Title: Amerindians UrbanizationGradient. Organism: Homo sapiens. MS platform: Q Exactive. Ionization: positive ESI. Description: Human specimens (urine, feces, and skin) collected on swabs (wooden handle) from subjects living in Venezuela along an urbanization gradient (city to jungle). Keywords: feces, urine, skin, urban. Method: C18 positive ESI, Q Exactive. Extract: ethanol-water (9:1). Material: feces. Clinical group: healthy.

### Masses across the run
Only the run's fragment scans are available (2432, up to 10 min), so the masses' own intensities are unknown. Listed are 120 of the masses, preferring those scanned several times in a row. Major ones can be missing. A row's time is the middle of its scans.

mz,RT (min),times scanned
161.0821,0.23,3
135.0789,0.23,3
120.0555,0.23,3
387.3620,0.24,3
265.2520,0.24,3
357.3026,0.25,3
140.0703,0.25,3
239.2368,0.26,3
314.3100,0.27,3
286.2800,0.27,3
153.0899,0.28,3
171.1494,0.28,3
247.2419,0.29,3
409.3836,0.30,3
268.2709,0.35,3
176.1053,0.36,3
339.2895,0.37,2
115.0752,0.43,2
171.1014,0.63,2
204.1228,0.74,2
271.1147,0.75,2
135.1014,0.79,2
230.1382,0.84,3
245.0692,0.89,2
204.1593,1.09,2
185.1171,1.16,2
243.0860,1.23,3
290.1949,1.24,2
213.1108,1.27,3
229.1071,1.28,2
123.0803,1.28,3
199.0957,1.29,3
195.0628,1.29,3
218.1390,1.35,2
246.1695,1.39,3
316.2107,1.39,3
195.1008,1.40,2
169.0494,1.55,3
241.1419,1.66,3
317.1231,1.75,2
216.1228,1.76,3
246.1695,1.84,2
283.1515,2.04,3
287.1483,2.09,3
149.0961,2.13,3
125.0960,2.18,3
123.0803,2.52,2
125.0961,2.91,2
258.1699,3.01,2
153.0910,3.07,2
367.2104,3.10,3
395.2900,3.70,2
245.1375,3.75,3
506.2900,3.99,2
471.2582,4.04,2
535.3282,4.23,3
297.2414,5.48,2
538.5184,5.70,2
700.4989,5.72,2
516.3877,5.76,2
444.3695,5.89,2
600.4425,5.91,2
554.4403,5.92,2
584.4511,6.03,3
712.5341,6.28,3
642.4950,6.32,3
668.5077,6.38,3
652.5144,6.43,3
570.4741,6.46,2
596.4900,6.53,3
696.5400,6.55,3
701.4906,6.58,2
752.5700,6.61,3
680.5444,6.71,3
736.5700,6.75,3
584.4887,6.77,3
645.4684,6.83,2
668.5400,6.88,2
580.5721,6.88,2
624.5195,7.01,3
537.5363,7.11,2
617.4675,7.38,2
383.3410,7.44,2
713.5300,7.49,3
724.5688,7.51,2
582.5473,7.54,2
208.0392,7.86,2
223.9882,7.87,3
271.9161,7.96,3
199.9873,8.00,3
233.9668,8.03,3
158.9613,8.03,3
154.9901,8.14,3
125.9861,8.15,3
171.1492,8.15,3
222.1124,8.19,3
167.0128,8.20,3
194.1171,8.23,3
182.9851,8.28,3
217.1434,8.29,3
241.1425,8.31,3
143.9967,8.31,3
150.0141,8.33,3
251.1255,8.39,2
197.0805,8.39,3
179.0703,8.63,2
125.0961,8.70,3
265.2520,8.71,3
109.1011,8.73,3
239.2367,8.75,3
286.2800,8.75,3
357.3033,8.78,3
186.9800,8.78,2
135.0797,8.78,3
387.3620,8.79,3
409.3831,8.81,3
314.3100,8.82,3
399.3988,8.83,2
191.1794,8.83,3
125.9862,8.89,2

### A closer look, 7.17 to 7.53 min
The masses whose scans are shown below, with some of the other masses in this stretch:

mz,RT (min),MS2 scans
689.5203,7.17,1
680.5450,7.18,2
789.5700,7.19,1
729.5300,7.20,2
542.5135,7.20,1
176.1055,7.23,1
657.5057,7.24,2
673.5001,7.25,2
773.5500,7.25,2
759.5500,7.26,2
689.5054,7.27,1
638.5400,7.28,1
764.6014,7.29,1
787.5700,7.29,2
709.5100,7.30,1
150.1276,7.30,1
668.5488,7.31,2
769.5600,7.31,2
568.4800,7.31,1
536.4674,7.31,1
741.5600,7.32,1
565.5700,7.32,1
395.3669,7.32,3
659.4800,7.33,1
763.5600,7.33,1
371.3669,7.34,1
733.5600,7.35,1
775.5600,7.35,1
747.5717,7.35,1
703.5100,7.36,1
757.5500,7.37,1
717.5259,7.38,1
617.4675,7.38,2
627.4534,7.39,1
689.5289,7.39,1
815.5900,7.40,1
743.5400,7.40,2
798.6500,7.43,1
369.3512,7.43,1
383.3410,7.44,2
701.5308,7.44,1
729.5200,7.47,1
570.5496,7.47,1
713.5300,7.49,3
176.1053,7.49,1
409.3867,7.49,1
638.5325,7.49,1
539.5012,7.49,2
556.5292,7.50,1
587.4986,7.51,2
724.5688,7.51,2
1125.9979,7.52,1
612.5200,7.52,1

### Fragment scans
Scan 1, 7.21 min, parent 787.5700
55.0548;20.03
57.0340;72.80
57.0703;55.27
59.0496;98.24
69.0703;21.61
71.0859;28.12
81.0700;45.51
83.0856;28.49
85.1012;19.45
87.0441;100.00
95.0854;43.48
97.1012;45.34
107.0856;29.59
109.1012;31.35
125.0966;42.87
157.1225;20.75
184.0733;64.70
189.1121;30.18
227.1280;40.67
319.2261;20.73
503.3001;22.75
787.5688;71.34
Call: By mass alone: 109.1012 C8H13+, 107.0856 C8H11+, 97.1012 C7H13+, 95.0854 C7H11+, 87.0441 C4H7O2+, 85.1012 C6H13+, 83.0856 C6H11+, 81.0700 C6H9+, 71.0859 C5H11+, 69.0703 C5H9+, 59.0496 C3H7O+, 57.0703 C4H9+, 57.0340 C3H5O+, 55.0548 C4H7+.

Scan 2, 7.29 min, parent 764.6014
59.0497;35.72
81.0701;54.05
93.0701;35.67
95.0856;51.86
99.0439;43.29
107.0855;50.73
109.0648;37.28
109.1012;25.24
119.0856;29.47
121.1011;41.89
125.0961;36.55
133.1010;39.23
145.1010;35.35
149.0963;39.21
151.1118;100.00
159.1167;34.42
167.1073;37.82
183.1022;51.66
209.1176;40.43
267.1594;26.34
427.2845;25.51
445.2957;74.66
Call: By mass alone: 159.1167 C12H15+, 145.1010 C11H13+, 119.0856 C9H11+, 109.1012 C8H13+, 107.0855 C8H11+, 95.0856 C7H11+, 93.0701 C7H9+, 81.0701 C6H9+, 59.0497 C3H7O+.

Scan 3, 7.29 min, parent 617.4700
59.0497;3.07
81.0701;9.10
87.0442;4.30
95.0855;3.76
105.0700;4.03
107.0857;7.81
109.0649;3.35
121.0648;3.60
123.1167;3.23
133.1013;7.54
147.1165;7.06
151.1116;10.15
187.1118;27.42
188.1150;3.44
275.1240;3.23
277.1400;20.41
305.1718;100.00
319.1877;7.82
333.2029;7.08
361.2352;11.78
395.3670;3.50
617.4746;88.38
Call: By mass alone: 147.1165 C11H15+, 107.0857 C8H11+, 81.0701 C6H9+.

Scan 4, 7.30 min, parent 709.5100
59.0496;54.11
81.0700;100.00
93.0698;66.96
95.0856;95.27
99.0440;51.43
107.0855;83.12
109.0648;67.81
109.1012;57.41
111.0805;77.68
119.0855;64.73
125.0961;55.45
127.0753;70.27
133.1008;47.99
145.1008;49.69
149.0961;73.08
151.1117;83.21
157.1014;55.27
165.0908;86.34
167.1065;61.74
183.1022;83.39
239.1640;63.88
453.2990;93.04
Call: Best ion formula, uncertain: C39H75NaO7P+. This ion alone may not settle the call. Estimated probability 0.54.
Peak assignments: m/z 453.2990 C22H46O7P+ | m/z 239.1640 C14H23O3+ | m/z 183.1022 C10H15O3+ | m/z 167.1065 C10H15O2+ | m/z 165.0908 C10H13O2+ | m/z 157.1014 C12H13+ | m/z 151.1117 C10H15O+ | m/z 145.1008 C11H13+ | m/z 127.0753 C7H11O2+ | m/z 119.0855 C9H11+ | m/z 111.0805 C7H11O+ | m/z 109.1012 C8H13+ | m/z 109.0648 C7H9O+ | m/z 107.0855 C8H11+ | m/z 99.0440 C5H7O2+ | m/z 95.0856 C7H11+ | m/z 93.0698 C7H9+ | m/z 81.0700 C6H9+ | m/z 59.0496 C3H7O+

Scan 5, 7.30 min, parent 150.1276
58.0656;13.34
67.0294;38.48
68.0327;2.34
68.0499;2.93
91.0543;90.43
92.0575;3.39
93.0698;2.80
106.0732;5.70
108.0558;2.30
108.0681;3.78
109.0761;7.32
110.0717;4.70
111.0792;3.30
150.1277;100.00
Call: The ion is C10H16N+. Estimated probability 1.00.
Peak assignments: m/z 150.1277 C10H16N+ precursor | m/z 91.0543 C7H7+ | m/z 58.0656 C3H8N+

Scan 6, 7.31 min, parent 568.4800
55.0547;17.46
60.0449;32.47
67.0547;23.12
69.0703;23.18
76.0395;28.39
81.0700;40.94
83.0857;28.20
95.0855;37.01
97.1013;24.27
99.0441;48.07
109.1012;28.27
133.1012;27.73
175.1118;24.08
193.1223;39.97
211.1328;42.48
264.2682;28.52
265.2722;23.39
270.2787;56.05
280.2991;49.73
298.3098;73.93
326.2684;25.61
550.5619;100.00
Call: By mass alone: 109.1012 C8H13+, 97.1013 C7H13+, 95.0855 C7H11+, 83.0857 C6H11+, 81.0700 C6H9+, 76.0395 C2H6NO2+, 69.0703 C5H9+, 67.0547 C5H7+, 60.0449 C2H6NO+, 55.0547 C4H7+.

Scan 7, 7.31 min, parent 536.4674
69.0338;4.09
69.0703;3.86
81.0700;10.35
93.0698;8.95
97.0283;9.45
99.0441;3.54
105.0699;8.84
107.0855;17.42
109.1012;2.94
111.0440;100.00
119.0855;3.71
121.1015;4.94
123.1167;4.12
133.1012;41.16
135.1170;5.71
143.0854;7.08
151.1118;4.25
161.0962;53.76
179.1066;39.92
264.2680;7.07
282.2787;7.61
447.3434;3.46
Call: Ion C33H62NO4+, likely [M+NH4]+ of C33H58O4; structure open. Estimated probability 0.75.
Peak assignments: m/z 282.2787 C18H36NO+ | m/z 264.2680 C18H34N+ | m/z 179.1066 C11H15O2+ | m/z 161.0962 C11H13O+ | m/z 151.1118 C10H15O+ | m/z 143.0854 C11H11+ | m/z 123.1167 C9H15+ | m/z 111.0440 C6H7O2+ | m/z 107.0855 C8H11+ | m/z 105.0699 C8H9+ | m/z 97.0283 C5H5O2+ | m/z 93.0698 C7H9+ | m/z 81.0700 C6H9+ | m/z 69.0338 C4H5O+

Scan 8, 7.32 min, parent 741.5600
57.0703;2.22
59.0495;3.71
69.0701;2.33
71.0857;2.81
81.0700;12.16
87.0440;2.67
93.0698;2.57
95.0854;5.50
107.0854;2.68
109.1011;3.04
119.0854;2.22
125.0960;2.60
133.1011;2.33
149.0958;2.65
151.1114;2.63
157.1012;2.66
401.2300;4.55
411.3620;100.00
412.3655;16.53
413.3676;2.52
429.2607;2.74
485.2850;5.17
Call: By mass alone: 95.0854 C7H11+, 81.0700 C6H9+.

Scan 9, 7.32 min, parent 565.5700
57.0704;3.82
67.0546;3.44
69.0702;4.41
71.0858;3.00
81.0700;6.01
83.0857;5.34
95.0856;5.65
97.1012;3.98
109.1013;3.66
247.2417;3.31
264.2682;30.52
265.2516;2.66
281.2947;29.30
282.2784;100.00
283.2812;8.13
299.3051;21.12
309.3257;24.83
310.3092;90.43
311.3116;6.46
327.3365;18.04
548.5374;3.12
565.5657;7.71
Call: Likely N-[2-(hexadecanoylamino)ethyl]octadecanamide, CCCCCCCCCCCCCCCCCC(=O)NCCNC(=O)CCCCCCCCCCCCCCC or a close isomer (C36H72N2O2, [M+H]+). Estimated probability 0.72.
Peak assignments: m/z 565.5657 C36H73N2O2+ precursor | m/z 327.3365 C20H43N2O+ | m/z 310.3092 C20H40NO+ | m/z 309.3257 C20H41N2+ | m/z 299.3051 C18H39N2O+ | m/z 282.2784 C18H36NO+ | m/z 281.2947 C18H37N2+ | m/z 264.2682 C18H34N+ | m/z 95.0856 C7H11+ | m/z 83.0857 C6H11+ | m/z 81.0700 C6H9+ | m/z 69.0702 C5H9+

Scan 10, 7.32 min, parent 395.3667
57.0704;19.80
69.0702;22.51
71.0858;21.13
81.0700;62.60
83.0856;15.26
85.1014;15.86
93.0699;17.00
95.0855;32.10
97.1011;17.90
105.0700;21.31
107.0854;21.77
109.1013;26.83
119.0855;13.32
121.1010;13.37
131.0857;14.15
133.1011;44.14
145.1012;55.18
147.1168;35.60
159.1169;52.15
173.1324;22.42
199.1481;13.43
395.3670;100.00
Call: Ion C29H47+, likely [M+H-2H2O]+ of C29H50O2; structure open. Estimated probability 0.86.
Peak assignments: m/z 395.3670 C29H47+ precursor | m/z 199.1481 C15H19+ | m/z 173.1324 C13H17+ | m/z 159.1169 C12H15+ | m/z 147.1168 C11H15+ | m/z 145.1012 C11H13+ | m/z 131.0857 C10H11+ | m/z 119.0855 C9H11+ | m/z 109.1013 C8H13+ | m/z 107.0854 C8H11+ | m/z 105.0700 C8H9+ | m/z 97.1011 C7H13+ | m/z 95.0855 C7H11+ | m/z 93.0699 C7H9+ | m/z 85.1014 C6H13+ | m/z 83.0856 C6H11+ | m/z 81.0700 C6H9+ | m/z 71.0858 C5H11+ | m/z 69.0702 C5H9+ | m/z 57.0704 C4H9+

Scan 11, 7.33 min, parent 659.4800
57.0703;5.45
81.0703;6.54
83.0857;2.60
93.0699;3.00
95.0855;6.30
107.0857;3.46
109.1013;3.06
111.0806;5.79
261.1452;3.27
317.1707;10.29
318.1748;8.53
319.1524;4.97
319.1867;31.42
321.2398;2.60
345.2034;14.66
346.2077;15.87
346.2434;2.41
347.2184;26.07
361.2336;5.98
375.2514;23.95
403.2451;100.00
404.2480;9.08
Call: By mass alone: 95.0855 C7H11+, 81.0703 C6H9+, 57.0703 C4H9+.

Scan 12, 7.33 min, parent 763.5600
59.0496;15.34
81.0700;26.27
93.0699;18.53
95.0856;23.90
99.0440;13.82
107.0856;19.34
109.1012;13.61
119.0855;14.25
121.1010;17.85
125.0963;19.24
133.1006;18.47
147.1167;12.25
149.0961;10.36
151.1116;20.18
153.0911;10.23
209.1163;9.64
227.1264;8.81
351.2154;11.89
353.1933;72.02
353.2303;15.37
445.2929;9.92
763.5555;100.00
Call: By mass alone: 147.1167 C11H15+, 119.0855 C9H11+, 109.1012 C8H13+, 107.0856 C8H11+, 95.0856 C7H11+, 93.0699 C7H9+, 81.0700 C6H9+, 59.0496 C3H7O+.

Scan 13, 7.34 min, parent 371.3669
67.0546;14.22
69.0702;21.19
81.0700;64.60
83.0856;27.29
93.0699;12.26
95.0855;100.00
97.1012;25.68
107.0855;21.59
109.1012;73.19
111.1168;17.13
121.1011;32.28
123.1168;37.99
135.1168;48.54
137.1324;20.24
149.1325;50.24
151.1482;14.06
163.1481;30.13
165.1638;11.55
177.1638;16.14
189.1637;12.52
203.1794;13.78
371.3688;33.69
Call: The ion is C27H47+. Estimated probability 1.00. Class: Steroids and steroid derivatives.
Peak assignments: m/z 371.3688 C27H47+ precursor | m/z 203.1794 C15H23+ | m/z 189.1637 C14H21+ | m/z 177.1638 C13H21+ | m/z 165.1638 C12H21+ | m/z 163.1481 C12H19+ | m/z 151.1482 C11H19+ | m/z 149.1325 C11H17+ | m/z 137.1324 C10H17+ | m/z 123.1168 C9H15+ | m/z 111.1168 C8H15+ | m/z 109.1012 C8H13+ | m/z 107.0855 C8H11+ | m/z 97.1012 C7H13+ | m/z 95.0855 C7H11+ | m/z 93.0699 C7H9+ | m/z 83.0856 C6H11+ | m/z 81.0700 C6H9+ | m/z 69.0702 C5H9+ | m/z 67.0546 C5H7+

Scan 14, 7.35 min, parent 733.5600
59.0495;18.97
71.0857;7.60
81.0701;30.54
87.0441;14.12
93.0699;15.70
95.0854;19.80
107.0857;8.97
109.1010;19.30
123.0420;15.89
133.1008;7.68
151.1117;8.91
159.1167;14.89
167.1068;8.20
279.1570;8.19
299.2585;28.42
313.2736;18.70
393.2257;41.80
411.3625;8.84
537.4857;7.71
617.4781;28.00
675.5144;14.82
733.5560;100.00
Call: By mass alone: 159.1167 C12H15+, 109.1010 C8H13+, 107.0857 C8H11+, 95.0854 C7H11+, 93.0699 C7H9+, 87.0441 C4H7O2+, 81.0701 C6H9+, 71.0857 C5H11+, 59.0495 C3H7O+.

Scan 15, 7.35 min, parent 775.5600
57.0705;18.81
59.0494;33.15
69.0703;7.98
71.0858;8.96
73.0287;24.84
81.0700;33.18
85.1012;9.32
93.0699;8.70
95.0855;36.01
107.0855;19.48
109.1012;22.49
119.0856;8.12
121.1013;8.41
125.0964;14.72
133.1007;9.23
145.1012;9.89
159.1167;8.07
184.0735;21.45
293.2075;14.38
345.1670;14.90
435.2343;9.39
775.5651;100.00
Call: By mass alone: 159.1167 C12H15+, 145.1012 C11H13+, 119.0856 C9H11+, 109.1012 C8H13+, 107.0855 C8H11+, 95.0855 C7H11+, 93.0699 C7H9+, 85.1012 C6H13+, 81.0700 C6H9+, 73.0287 C3H5O2+, 71.0858 C5H11+, 69.0703 C5H9+, 59.0494 C3H7O+, 57.0705 C4H9+.

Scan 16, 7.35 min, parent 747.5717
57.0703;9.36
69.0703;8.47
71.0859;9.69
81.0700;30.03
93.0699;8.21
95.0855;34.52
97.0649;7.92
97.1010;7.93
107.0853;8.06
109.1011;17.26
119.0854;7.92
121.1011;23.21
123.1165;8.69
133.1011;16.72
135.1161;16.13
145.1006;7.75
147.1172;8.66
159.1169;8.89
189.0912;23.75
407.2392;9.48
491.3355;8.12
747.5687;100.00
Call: By mass alone: 159.1169 C12H15+, 147.1172 C11H15+, 145.1006 C11H13+, 123.1165 C9H15+, 119.0854 C9H11+, 109.1011 C8H13+, 107.0853 C8H11+, 97.1010 C7H13+, 95.0855 C7H11+, 93.0699 C7H9+, 81.0700 C6H9+, 71.0859 C5H11+, 69.0703 C5H9+, 57.0703 C4H9+. Tentative formulas, best first: C52H75O3+, score 0.17; C45H79O8+, score 0.09; C40H79N2O10+, score 0.09.

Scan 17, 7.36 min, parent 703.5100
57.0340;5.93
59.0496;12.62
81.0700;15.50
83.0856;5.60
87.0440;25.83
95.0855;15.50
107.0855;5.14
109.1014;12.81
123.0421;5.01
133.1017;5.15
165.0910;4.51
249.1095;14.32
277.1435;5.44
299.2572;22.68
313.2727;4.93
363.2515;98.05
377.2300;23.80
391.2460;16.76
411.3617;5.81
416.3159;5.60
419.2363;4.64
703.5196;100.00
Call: By mass alone: 109.1014 C8H13+, 107.0855 C8H11+, 95.0855 C7H11+, 87.0440 C4H7O2+, 83.0856 C6H11+, 81.0700 C6H9+, 59.0496 C3H7O+, 57.0340 C3H5O+. Tentative formulas, best first: C37H71N2O10+, score 0.09.

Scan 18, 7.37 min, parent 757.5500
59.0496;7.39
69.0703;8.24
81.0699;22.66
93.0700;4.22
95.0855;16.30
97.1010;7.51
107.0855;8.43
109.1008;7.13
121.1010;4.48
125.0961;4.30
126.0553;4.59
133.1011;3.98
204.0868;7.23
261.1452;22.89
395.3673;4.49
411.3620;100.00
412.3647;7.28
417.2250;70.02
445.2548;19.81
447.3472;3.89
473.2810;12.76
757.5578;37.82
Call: Best ion formula, uncertain: C41H78N2O8P+.
Peak assignments: m/z 757.5578 C41H78N2O8P+ precursor | m/z 411.3620 C29H47O+ | m/z 395.3673 C29H47+ | m/z 261.1452 C11H21N2O5+ | m/z 204.0868 C8H14NO5+ | m/z 126.0553 C6H8NO2+ | m/z 109.1008 C8H13+ | m/z 107.0855 C8H11+ | m/z 97.1010 C7H13+ | m/z 95.0855 C7H11+ | m/z 93.0700 C7H9+ | m/z 81.0699 C6H9+ | m/z 69.0703 C5H9+ | m/z 59.0496 C3H7O+

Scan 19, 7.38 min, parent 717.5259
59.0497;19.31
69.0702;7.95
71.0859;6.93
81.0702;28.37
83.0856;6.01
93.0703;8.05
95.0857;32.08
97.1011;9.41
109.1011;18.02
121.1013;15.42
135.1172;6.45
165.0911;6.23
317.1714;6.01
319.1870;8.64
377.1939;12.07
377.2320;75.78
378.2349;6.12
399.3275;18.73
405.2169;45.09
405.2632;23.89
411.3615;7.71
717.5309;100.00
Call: Best ion formula, uncertain: C41H74NaO8+. Estimated probability 0.51.
Peak assignments: m/z 717.5309 C41H74NaO8+ precursor | m/z 399.3275 C27H43O2+ | m/z 319.1870 C17H28NaO4+ | m/z 317.1714 C17H26NaO4+ | m/z 165.0911 C10H13O2+ | m/z 109.1011 C8H13+ | m/z 97.1011 C7H13+ | m/z 95.0857 C7H11+ | m/z 93.0703 C7H9+ | m/z 83.0856 C6H11+ | m/z 81.0702 C6H9+ | m/z 71.0859 C5H11+ | m/z 69.0702 C5H9+ | m/z 59.0497 C3H7O+

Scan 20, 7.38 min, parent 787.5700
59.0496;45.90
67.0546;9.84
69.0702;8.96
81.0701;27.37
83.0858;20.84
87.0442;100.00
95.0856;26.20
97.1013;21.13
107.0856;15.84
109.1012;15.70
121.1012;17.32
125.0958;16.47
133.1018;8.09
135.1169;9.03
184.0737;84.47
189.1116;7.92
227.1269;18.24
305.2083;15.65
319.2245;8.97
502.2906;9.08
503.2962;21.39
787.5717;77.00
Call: By mass alone: 109.1012 C8H13+, 107.0856 C8H11+, 97.1013 C7H13+, 95.0856 C7H11+, 87.0442 C4H7O2+, 83.0858 C6H11+, 81.0701 C6H9+, 69.0702 C5H9+, 67.0546 C5H7+, 59.0496 C3H7O+.

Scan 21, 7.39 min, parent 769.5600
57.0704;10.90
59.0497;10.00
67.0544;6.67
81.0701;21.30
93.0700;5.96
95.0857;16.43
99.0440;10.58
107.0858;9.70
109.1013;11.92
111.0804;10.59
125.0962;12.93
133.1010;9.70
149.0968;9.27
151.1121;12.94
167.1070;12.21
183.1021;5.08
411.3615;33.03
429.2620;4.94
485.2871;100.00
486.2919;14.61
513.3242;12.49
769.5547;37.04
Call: By mass alone: 151.1121 C10H15O+, 109.1013 C8H13+, 107.0858 C8H11+, 95.0857 C7H11+, 93.0700 C7H9+, 81.0701 C6H9+, 67.0544 C5H7+, 59.0497 C3H7O+, 57.0704 C4H9+.

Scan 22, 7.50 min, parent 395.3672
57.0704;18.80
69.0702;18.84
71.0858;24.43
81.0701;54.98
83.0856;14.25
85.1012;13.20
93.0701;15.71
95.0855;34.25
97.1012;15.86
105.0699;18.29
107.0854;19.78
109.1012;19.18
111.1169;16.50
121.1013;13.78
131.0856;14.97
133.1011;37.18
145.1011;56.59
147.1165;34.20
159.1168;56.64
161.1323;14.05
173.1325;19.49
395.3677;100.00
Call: Ion C29H47+, likely [M+H-2H2O]+ of C29H50O2; structure open. Estimated probability 0.86.
Peak assignments: m/z 395.3677 C29H47+ precursor | m/z 173.1325 C13H17+ | m/z 161.1323 C12H17+ | m/z 159.1168 C12H15+ | m/z 147.1165 C11H15+ | m/z 145.1011 C11H13+ | m/z 131.0856 C10H11+ | m/z 111.1169 C8H15+ | m/z 109.1012 C8H13+ | m/z 107.0854 C8H11+ | m/z 105.0699 C8H9+ | m/z 97.1012 C7H13+ | m/z 95.0855 C7H11+ | m/z 93.0701 C7H9+ | m/z 85.1012 C6H13+ | m/z 83.0856 C6H11+ | m/z 81.0701 C6H9+ | m/z 71.0858 C5H11+ | m/z 69.0702 C5H9+ | m/z 57.0704 C4H9+

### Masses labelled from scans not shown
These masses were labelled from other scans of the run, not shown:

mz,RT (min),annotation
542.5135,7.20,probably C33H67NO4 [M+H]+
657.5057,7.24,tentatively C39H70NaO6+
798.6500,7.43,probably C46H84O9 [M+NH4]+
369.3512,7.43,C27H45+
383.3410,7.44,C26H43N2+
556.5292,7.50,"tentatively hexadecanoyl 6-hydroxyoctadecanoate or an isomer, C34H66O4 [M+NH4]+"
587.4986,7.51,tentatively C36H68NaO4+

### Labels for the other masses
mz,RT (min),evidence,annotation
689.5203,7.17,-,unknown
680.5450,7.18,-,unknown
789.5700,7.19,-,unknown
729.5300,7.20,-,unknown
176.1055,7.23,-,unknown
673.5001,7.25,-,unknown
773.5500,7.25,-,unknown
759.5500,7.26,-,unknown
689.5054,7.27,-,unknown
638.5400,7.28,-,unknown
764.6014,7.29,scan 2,unknown
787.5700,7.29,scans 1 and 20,unknown
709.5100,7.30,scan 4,tentatively C39H75NaO7P+
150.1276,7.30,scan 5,C10H16N+
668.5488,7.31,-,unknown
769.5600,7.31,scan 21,unknown
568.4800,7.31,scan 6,unknown
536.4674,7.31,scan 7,probably C33H58O4 [M+NH4]+
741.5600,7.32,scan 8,unknown
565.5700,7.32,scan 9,"likely N-[2-(hexadecanoylamino)ethyl]octadecanamide or an isomer, C36H72N2O2 [M+H]+, usually a lab contaminant"
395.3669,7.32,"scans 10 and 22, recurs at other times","probably C29H50O2 [M+H-2H2O]+ (perhaps background, or a peak's tail)"
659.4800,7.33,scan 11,unknown
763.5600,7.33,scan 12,unknown
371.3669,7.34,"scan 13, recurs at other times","C27H47+ (perhaps background, or a peak's tail)"
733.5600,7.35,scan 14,unknown
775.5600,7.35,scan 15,unknown
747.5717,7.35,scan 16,unknown
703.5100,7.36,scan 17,unknown
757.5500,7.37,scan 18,tentatively C41H78N2O8P+
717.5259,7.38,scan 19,tentatively C41H74NaO8+
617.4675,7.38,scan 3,unknown
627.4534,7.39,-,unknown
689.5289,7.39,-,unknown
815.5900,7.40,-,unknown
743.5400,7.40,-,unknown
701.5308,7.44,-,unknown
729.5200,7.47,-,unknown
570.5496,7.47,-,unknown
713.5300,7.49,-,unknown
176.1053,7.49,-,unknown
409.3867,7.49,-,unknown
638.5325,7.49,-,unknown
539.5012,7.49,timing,probably [M+H]+ of the molecule that gives 556.5292 (tentatively hexadecanoyl 6-hydroxyoctadecanoate or an isomer)
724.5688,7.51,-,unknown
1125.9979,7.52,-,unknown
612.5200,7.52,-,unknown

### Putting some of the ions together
- At 7.50 min, 2 masses probably come from one molecule, tentatively hexadecanoyl 6-hydroxyoctadecanoate or an isomer (C34H66O4): 556.5292 [M+NH4]+ and 539.5012 [M+H]+.